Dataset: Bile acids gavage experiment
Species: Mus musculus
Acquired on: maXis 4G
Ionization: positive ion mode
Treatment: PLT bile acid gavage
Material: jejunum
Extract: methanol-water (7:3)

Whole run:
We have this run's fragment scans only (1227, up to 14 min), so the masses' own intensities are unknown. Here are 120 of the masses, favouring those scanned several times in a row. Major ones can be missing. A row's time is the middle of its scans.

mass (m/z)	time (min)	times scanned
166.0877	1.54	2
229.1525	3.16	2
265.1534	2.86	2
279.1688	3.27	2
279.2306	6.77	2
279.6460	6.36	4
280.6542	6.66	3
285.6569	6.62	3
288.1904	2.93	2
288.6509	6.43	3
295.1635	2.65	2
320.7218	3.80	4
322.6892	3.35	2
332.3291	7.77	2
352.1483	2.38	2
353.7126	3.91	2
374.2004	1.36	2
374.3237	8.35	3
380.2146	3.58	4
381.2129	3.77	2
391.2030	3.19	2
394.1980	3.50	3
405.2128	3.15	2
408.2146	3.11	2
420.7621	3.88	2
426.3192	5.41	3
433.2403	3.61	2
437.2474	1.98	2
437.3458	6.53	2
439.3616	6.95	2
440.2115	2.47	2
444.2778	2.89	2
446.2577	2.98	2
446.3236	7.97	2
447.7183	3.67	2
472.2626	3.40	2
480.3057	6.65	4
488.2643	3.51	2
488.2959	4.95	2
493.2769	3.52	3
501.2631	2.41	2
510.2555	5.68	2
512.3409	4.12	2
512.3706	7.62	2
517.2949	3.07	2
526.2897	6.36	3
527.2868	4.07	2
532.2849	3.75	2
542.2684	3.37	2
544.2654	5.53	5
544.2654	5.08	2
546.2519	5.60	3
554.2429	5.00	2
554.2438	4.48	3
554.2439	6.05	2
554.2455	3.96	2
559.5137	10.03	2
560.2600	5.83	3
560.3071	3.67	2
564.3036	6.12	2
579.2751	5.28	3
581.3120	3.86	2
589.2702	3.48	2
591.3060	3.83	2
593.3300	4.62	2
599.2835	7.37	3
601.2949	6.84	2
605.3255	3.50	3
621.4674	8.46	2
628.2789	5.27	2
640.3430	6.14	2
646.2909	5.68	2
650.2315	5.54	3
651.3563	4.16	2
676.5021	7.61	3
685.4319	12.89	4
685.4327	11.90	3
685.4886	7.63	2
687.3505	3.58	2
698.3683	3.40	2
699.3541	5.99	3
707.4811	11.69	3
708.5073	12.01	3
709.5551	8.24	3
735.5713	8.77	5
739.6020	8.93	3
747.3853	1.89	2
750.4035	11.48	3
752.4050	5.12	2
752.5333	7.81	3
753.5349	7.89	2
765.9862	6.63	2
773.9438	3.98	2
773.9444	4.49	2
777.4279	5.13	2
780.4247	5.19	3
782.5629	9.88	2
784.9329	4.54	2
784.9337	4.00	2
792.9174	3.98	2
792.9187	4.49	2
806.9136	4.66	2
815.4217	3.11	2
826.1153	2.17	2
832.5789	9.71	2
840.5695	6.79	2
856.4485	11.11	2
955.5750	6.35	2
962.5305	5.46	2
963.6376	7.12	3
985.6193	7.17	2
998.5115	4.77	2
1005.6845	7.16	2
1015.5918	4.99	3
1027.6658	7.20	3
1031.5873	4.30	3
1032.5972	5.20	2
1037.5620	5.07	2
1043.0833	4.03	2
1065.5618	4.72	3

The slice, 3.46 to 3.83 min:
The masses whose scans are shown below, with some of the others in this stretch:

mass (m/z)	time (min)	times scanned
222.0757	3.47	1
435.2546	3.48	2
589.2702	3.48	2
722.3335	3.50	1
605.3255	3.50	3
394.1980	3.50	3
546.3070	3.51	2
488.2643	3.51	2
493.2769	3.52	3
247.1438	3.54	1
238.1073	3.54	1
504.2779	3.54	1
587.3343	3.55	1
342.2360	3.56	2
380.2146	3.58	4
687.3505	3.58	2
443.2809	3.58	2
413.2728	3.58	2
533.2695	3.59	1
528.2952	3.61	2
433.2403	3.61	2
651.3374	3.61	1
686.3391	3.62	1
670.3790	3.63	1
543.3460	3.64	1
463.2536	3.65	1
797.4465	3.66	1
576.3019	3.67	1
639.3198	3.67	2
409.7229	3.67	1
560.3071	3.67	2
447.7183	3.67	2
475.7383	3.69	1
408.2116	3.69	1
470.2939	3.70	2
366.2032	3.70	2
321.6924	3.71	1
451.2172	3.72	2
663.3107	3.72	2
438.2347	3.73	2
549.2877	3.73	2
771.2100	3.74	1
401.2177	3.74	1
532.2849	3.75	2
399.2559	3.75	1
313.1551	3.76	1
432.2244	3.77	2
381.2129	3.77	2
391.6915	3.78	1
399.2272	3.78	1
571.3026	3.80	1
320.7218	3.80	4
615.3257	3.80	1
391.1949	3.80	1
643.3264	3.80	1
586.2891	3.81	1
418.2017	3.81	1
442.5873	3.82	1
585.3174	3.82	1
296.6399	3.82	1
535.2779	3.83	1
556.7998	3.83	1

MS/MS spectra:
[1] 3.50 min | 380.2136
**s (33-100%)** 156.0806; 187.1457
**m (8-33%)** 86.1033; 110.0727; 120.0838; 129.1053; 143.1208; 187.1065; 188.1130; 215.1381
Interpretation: Tentatively Thr-Ile-Phe, CCC(C)C(NC(=O)C(N)C(C)O)C(=O)NC(Cc1ccccc1)C(=O)O or a related isomer (C19H29N3O5, [M+H]+). Estimated probability 0.51. Class: Polypeptides. This scan alone may not settle the call.
Structure candidates for C19H29N3O5 [M+H]+, most likely first:
  Thr-Ile-Phe, CCC(C)C(NC(=O)C(N)C(C)O)C(=O)NC(Cc1ccccc1)C(=O)O: 0.06
  Ile-Thr-Phe, CCC(C)C(N)C(=O)NC(C(=O)NC(Cc1ccccc1)C(=O)O)C(C)O: 0.04
  Leu-Thr-Phe, CC(C)CC(N)C(=O)NC(C(=O)NC(Cc1ccccc1)C(=O)O)C(C)O: 0.03
  Thr-Leu-Phe, CC(C)CC(NC(=O)C(N)C(C)O)C(=O)NC(Cc1ccccc1)C(=O)O: 0.03
  something else: 0.84
Assigned peaks:
  m/z 156.0806 C11H10N+
  m/z 187.1457 C9H19N2O2+ (C10H11NO3 lost)

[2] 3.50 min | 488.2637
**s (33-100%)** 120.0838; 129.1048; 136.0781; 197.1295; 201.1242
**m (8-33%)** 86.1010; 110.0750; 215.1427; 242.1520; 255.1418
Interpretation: Not annotated.

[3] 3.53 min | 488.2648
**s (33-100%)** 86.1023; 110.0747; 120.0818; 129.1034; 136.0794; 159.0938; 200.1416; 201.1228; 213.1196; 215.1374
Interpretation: Low-mass fragments fit 129.1034 C6H13N2O+, 120.0818 C8H10N+.

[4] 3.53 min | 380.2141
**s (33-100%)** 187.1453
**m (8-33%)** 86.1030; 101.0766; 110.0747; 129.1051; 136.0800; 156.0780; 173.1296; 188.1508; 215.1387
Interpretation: Tentatively Thr-Ile-Phe, CCC(C)C(NC(=O)C(N)C(C)O)C(=O)NC(Cc1ccccc1)C(=O)O or a related isomer (C19H29N3O5, [M+H]+). Estimated probability 0.52. Class: Polypeptides. This scan alone may not settle the call.
Structure candidates for C19H29N3O5 [M+H]+, most likely first:
  Thr-Ile-Phe, CCC(C)C(NC(=O)C(N)C(C)O)C(=O)NC(Cc1ccccc1)C(=O)O: 0.07
  Ile-Thr-Phe, CCC(C)C(N)C(=O)NC(C(=O)NC(Cc1ccccc1)C(=O)O)C(C)O: 0.04
  Leu-Thr-Phe, CC(C)CC(N)C(=O)NC(C(=O)NC(Cc1ccccc1)C(=O)O)C(C)O: 0.04
  Thr-Leu-Phe, CC(C)CC(NC(=O)C(N)C(C)O)C(=O)NC(Cc1ccccc1)C(=O)O: 0.03
  something else: 0.82
Assigned peaks:
  m/z 156.0780 C6H10N3O2+
  m/z 173.1296 C8H17N2O2+
  m/z 187.1453 C9H19N2O2+ (C10H11NO3 lost)
  m/z 215.1387 C10H19N2O3+ (C9H11NO2 lost)

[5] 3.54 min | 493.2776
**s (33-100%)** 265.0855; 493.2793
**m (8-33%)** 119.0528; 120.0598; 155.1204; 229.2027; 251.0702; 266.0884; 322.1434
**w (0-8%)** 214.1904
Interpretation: Ion formula probably C28H37N4O4+. This scan alone may not settle the call. Estimated probability 0.71.
Structure candidates for C28H36N4O4 [M+H]+, most likely first:
  O=C1C2c3cc(ccc3OC2c2ccc(O)cc2)C2CC(O)=NCCCN1CCCCNCCCN2: 0.17
  O=C1CC2NCCCNCCCCN(CCCN1)C(=O)C=Cc1ccc(O)c(c1)Oc1ccc2cc1: 0.10
  O=C1CC2NCCCNCCCCN(CCCN1)C(=O)C1c3c(cccc32)OC1c1ccc(O)cc1: 0.09
  something else: 0.64
Assigned peaks:
  m/z 229.2027 C11H25N4O+
  m/z 251.0702 C16H11O3+
  m/z 493.2793 C28H37N4O4+ (precursor)

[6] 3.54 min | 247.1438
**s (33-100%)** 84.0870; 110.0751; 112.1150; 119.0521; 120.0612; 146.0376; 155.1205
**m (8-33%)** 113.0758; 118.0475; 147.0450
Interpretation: No confident match or formula.

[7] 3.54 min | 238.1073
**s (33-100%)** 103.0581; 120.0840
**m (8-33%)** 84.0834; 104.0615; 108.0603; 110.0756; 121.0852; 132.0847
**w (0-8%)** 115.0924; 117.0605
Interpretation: Composition C12H16NO4+; not identified further. This scan alone may not settle the call. Some main peaks are unassigned, so the spectrum may be mixed.

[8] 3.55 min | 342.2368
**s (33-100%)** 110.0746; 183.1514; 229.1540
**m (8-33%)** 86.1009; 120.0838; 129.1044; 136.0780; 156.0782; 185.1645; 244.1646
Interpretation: C17H32N3O4+; most likely C17H31N3O4 as [M+H]+. No structure assigned. Estimated probability 0.77.
Structure candidates for C17H31N3O4 [M+H]+, most likely first:
  diprotin A, CCC(C)C(N)C(=O)N1CCCC1C(=O)NC(C(=O)O)C(C)CC: 0.09
  Leu-Leu-Pro, CC(C)CC(N)C(=O)NC(CC(C)C)C(=O)N1CCCC1C(=O)O: 0.07
  Ile-Ile-Pro, CCC(C)C(N)C(=O)NC(C(=O)N1CCCC1C(=O)O)C(C)CC: 0.04
  Leu-Pro-Ile, CCC(C)C(NC(=O)C1CCCN1C(=O)C(N)CC(C)C)C(=O)O: 0.03
  something else: 0.77
Assigned peaks:
  m/z 185.1645 C10H21N2O+ (C7H11NO3 lost)
  m/z 229.1540 C11H21N2O3+ (C6H11NO lost)

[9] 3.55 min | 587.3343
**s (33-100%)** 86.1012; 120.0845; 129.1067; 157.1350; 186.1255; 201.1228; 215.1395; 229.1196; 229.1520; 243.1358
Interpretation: Low-mass fragments fit 157.1350 C8H17N2O+.

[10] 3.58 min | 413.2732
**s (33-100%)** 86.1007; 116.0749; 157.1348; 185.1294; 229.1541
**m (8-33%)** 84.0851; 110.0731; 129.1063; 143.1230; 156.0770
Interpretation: Ion formula probably C20H37N4O5+. Estimated probability 0.79.
Assigned peaks:
  m/z 156.0770 C6H10N3O2+
  m/z 157.1348 C8H17N2O+
  m/z 185.1294 C9H17N2O2+
  m/z 229.1541 C11H21N2O3+ (C9H16N2O2 lost)

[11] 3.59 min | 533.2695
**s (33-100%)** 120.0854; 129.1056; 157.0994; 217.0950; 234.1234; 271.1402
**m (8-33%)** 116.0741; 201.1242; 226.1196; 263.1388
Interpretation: Composition C25H37N6O7+; not identified further.

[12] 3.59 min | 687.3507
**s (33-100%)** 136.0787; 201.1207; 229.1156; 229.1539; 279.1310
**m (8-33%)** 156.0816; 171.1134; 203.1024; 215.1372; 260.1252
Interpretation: Low-mass fragments fit 156.0816 C11H10N+.

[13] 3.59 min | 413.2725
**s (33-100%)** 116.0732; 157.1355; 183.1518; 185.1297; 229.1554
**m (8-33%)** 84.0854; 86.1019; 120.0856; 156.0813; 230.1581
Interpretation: Ion formula probably C20H37N4O5+.

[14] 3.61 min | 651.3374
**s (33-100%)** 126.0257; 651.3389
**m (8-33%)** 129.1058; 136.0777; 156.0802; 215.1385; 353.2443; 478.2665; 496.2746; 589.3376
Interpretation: Ion formula probably C31H48N5O10+. What was isolated is the M+1 isotope of that ion. Estimated probability 0.52.

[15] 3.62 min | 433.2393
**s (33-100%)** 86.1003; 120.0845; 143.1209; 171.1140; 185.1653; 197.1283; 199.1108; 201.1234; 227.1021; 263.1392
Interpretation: No annotation.

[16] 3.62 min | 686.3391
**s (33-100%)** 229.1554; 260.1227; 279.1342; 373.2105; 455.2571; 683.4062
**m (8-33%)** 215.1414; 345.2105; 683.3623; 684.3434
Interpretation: No confident match or formula.

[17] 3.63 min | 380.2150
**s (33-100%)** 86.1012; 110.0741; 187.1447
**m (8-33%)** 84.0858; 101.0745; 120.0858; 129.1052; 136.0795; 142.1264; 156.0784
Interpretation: Ion formula probably C19H30N3O5+. This scan alone may not settle the call.

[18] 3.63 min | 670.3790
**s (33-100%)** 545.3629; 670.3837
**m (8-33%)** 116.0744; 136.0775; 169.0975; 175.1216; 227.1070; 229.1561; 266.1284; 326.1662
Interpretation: No confident match or formula.

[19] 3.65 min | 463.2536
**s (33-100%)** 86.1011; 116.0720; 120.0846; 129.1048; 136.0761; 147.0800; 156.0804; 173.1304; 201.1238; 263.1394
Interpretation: Low-mass fragments fit 156.0804 C11H10N+.

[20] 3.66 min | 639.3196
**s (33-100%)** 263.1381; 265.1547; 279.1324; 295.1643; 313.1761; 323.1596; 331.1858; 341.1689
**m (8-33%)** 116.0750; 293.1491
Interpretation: Ion formula probably C30H47N4O11+. Estimated probability 0.64.
Structure candidates for C30H46N4O11 [M+H]+, most likely first:
  CC(C)CC(NC(=O)C(NCC(=O)C(O)C(O)C(O)CO)C(C)O)C(=O)NC(Cc1ccccc1)C(=O)N1CCCC1C(=O)O (in silico): 0.14
  something else: 0.86
Assigned peaks:
  m/z 263.1381 C14H19N2O3+
  m/z 265.1547 C14H21N2O3+
  m/z 293.1491 C15H21N2O4+
  m/z 295.1643 C15H23N2O4+
  m/z 313.1761 C15H25N2O5+
  m/z 323.1596 C16H23N2O5+
  m/z 331.1858 C15H27N2O6+

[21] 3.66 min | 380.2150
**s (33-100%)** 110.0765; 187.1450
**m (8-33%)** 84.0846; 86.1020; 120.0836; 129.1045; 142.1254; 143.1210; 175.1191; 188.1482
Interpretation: Ion formula probably C19H30N3O5+. Some main peaks are unassigned, so the spectrum may be mixed.

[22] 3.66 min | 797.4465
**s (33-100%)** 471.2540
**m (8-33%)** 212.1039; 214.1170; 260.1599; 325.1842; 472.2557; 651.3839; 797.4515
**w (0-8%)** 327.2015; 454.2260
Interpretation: C35H61N10O11+; most likely C35H60N10O11 as [M+H]+. No structure assigned. Estimated probability 0.70.
Assigned peaks:
  m/z 212.1039 C9H14N3O3+
  m/z 797.4515 C35H61N10O11+ (precursor)

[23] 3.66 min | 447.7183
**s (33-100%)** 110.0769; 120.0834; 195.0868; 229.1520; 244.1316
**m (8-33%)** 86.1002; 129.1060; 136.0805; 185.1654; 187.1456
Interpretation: Not annotated.

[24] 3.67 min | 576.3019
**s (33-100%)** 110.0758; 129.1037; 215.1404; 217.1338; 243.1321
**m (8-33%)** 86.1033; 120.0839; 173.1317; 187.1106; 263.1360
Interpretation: Ion formula probably C25H46N5O8S+. This scan alone may not settle the call. Estimated probability 0.75.
Assigned peaks:
  m/z 120.0839 C5H14NS+
  m/z 187.1106 C11H13N3+•
  m/z 215.1404 C10H19N2O3+
  m/z 217.1338 C13H17N2O+
  m/z 243.1321 C6H19N4O6+
  m/z 263.1360 C9H19N4O5+

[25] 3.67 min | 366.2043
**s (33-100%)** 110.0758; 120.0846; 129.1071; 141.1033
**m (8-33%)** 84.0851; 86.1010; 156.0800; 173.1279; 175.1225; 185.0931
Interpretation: Low-mass fragments fit 141.1033 C7H13N2O+.

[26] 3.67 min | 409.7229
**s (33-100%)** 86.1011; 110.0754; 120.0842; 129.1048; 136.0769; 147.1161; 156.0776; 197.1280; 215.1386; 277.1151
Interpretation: Low-mass fragments fit 136.0769 C8H10NO+.

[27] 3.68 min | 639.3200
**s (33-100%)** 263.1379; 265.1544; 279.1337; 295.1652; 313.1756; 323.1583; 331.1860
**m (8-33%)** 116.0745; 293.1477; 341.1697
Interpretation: Ion formula probably C30H47N4O11+. Estimated probability 0.64.
Structure candidates for C30H46N4O11 [M+H]+, most likely first:
  CC(C)CC(NC(=O)C(NCC(=O)C(O)C(O)C(O)CO)C(C)O)C(=O)NC(Cc1ccccc1)C(=O)N1CCCC1C(=O)O (in silico): 0.14
  something else: 0.86
Assigned peaks:
  m/z 265.1544 C14H21N2O3+
  m/z 279.1337 C14H19N2O4+
  m/z 295.1652 C15H23N2O4+
  m/z 313.1756 C15H25N2O5+
  m/z 331.1860 C15H27N2O6+

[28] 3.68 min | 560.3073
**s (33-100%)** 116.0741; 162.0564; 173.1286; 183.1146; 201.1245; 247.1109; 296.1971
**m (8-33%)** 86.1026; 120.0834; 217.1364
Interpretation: Ion formula probably C25H46N5O7S+. Estimated probability 0.69.
Assigned peaks:
  m/z 162.0564 C9H8NO2+
  m/z 173.1286 C8H17N2O2+
  m/z 201.1245 C9H17N2O3+
  m/z 296.1971 C15H26N3O3+

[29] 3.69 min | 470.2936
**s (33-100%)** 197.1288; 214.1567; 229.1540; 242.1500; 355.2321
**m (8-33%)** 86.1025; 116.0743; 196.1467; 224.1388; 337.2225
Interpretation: Ion formula probably C22H40N5O6+. Estimated probability 0.69.
Structure candidates for C22H39N5O6 [M+H]+, most likely first:
  Gln-Leu-Leu-Pro, CC(C)CC(NC(=O)C(N)CCC(N)=O)C(=O)NC(CC(C)C)C(=O)N1CCCC1C(=O)O: 0.17
  something else: 0.83
Assigned peaks:
  m/z 197.1288 C10H17N2O2+
  m/z 224.1388 C11H18N3O2+
  m/z 242.1500 C11H20N3O3+
  m/z 337.2225 C17H29N4O3+ (C5H11NO3 lost)

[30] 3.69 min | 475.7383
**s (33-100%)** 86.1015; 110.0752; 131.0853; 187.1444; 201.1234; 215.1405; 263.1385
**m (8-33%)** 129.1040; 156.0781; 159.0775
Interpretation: Low-mass fragments fit 131.0853 C10H11+.

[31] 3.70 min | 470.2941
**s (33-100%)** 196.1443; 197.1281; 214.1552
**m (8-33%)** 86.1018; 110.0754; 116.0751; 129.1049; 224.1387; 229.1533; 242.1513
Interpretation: Ion formula probably C22H40N5O6+. Estimated probability 0.69.
Structure candidates for C22H39N5O6 [M+H]+, most likely first:
  Gln-Leu-Leu-Pro, CC(C)CC(NC(=O)C(N)CCC(N)=O)C(=O)NC(CC(C)C)C(=O)N1CCCC1C(=O)O: 0.17
  something else: 0.83
Assigned peaks:
  m/z 196.1443 C10H18N3O+
  m/z 197.1281 C10H17N2O2+
  m/z 214.1552 C10H20N3O2+
  m/z 224.1387 C11H18N3O2+
  m/z 242.1513 C11H20N3O3+

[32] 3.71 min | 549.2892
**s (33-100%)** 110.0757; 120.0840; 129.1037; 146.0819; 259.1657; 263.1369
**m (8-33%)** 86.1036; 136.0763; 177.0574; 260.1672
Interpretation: Low-mass fragments fit 146.0819 C6H12NO3+, 136.0763 C8H10NO+.

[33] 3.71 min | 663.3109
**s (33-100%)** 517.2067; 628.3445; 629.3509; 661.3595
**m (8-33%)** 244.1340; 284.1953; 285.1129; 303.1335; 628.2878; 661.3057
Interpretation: Not annotated.

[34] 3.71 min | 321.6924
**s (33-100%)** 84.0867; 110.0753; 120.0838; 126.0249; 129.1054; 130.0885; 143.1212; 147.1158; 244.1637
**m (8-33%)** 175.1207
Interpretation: No annotation.

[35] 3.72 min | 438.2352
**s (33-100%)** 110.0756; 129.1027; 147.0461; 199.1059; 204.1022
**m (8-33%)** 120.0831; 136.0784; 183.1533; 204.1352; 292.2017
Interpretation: Ion formula probably C25H32N3O4+.

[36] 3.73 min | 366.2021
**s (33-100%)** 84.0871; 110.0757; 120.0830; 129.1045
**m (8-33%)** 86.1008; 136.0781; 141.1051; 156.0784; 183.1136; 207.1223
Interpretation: Unassigned.

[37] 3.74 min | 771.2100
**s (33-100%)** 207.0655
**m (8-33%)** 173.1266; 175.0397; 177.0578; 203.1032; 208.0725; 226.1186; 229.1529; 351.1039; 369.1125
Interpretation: Ion formula probably C37H39O18+. This scan alone may not settle the call. Estimated probability 0.78.
Assigned peaks:
  m/z 175.0397 C10H7O3+
  m/z 207.0655 C11H11O4+
  m/z 208.0725 C11H12O4+•
  m/z 351.1039 C24H15O3+
  m/z 369.1125 C24H17O4+

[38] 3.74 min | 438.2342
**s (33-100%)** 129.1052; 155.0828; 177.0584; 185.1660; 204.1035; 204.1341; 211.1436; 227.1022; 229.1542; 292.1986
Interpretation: [M+H]+ of C25H31N3O4; probably Dicoumaroyl Spermidine, O=C(C=Cc1ccc(O)cc1)NCCCCNCCCNC(=O)C=Cc1ccc(O)cc1 or a near isomer. This scan alone may not settle the call. Estimated probability 0.71.
Structure candidates for C25H31N3O4 [M+H]+, most likely first:
  Dicoumaroyl Spermidine, O=C(C=Cc1ccc(O)cc1)NCCCCNCCCNC(=O)C=Cc1ccc(O)cc1: 0.30
  O=C1CC(c2ccc(O)cc2)NCCCN(C(=O)C=Cc2ccc(O)cc2)CCCCN1: 0.07
  something else: 0.63
Assigned peaks:
  m/z 155.0828 C7H11N2O2+
  m/z 177.0584 C13H7N+•
  m/z 185.1660 C10H21N2O+
  m/z 204.1035 C12H14NO2+
  m/z 204.1341 C8H18N3O3+
  m/z 211.1436 C11H19N2O2+
  m/z 227.1022 C10H15N2O4+
  m/z 229.1542 C11H21N2O3+

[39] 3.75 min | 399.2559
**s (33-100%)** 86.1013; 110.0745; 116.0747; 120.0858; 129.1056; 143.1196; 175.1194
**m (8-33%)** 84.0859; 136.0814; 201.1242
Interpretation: Not annotated.

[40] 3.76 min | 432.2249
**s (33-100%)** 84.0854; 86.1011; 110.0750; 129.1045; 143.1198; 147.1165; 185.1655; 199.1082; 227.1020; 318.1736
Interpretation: Low-mass fragments fit 147.1165 C11H15+.

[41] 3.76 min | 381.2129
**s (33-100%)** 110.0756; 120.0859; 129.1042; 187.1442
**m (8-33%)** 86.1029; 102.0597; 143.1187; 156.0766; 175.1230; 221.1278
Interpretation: Low-mass fragments fit 156.0766 C6H10N3O2+, 143.1187 C7H15N2O+.

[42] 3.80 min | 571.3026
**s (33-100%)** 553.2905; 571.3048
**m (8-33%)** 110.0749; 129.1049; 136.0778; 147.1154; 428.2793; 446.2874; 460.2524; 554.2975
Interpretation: Ion formula probably C28H47N2O8S+. Estimated probability 0.53.
Assigned peaks:
  m/z 428.2793 C26H38NO4+
  m/z 460.2524 C26H38NO4S+
  m/z 571.3048 C28H47N2O8S+ (precursor)

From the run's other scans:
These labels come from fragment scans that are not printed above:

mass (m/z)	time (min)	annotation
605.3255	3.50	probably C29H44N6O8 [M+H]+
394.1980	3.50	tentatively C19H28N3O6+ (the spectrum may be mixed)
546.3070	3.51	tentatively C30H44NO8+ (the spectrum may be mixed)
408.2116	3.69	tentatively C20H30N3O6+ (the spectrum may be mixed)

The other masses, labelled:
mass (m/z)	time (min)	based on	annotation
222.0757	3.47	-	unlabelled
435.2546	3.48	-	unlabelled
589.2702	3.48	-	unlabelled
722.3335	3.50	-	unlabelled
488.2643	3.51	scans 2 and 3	unlabelled
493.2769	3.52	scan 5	tentatively C28H37N4O4+
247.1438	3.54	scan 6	unlabelled
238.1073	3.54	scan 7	probably C12H16NO4+ (the spectrum may be mixed)
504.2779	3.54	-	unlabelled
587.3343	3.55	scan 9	unlabelled
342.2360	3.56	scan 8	probably C17H31N3O4 [M+H]+
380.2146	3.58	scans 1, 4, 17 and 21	tentatively Thr-Ile-Phe or an isomer, C19H29N3O5 [M+H]+
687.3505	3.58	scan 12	unlabelled
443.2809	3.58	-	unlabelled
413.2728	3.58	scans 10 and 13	tentatively C20H37N4O5+
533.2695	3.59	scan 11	probably C25H37N6O7+
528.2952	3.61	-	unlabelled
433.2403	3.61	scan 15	unlabelled
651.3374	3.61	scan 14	perhaps an isotope peak of C31H48N5O10+
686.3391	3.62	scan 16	unlabelled
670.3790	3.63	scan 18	unlabelled
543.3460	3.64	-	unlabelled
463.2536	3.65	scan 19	unlabelled
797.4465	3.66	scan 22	probably C35H60N10O11 [M+H]+
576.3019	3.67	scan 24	tentatively C25H46N5O8S+
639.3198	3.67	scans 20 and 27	tentatively C30H47N4O11+
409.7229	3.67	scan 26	unlabelled
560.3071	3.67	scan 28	tentatively C25H46N5O7S+
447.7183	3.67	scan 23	unlabelled
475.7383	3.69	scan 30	unlabelled
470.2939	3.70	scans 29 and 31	tentatively C22H40N5O6+
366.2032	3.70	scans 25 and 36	unlabelled
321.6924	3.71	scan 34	unlabelled
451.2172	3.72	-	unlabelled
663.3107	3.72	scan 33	unlabelled
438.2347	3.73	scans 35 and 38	likely Dicoumaroyl Spermidine or an isomer, C25H31N3O4 [M+H]+
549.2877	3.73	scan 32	unlabelled
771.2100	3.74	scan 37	tentatively C37H39O18+
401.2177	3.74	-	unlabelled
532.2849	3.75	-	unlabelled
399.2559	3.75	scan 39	unlabelled
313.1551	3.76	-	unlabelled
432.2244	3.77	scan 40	unlabelled
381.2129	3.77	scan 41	unlabelled
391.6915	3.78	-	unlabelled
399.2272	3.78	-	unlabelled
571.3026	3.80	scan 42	tentatively C28H47N2O8S+
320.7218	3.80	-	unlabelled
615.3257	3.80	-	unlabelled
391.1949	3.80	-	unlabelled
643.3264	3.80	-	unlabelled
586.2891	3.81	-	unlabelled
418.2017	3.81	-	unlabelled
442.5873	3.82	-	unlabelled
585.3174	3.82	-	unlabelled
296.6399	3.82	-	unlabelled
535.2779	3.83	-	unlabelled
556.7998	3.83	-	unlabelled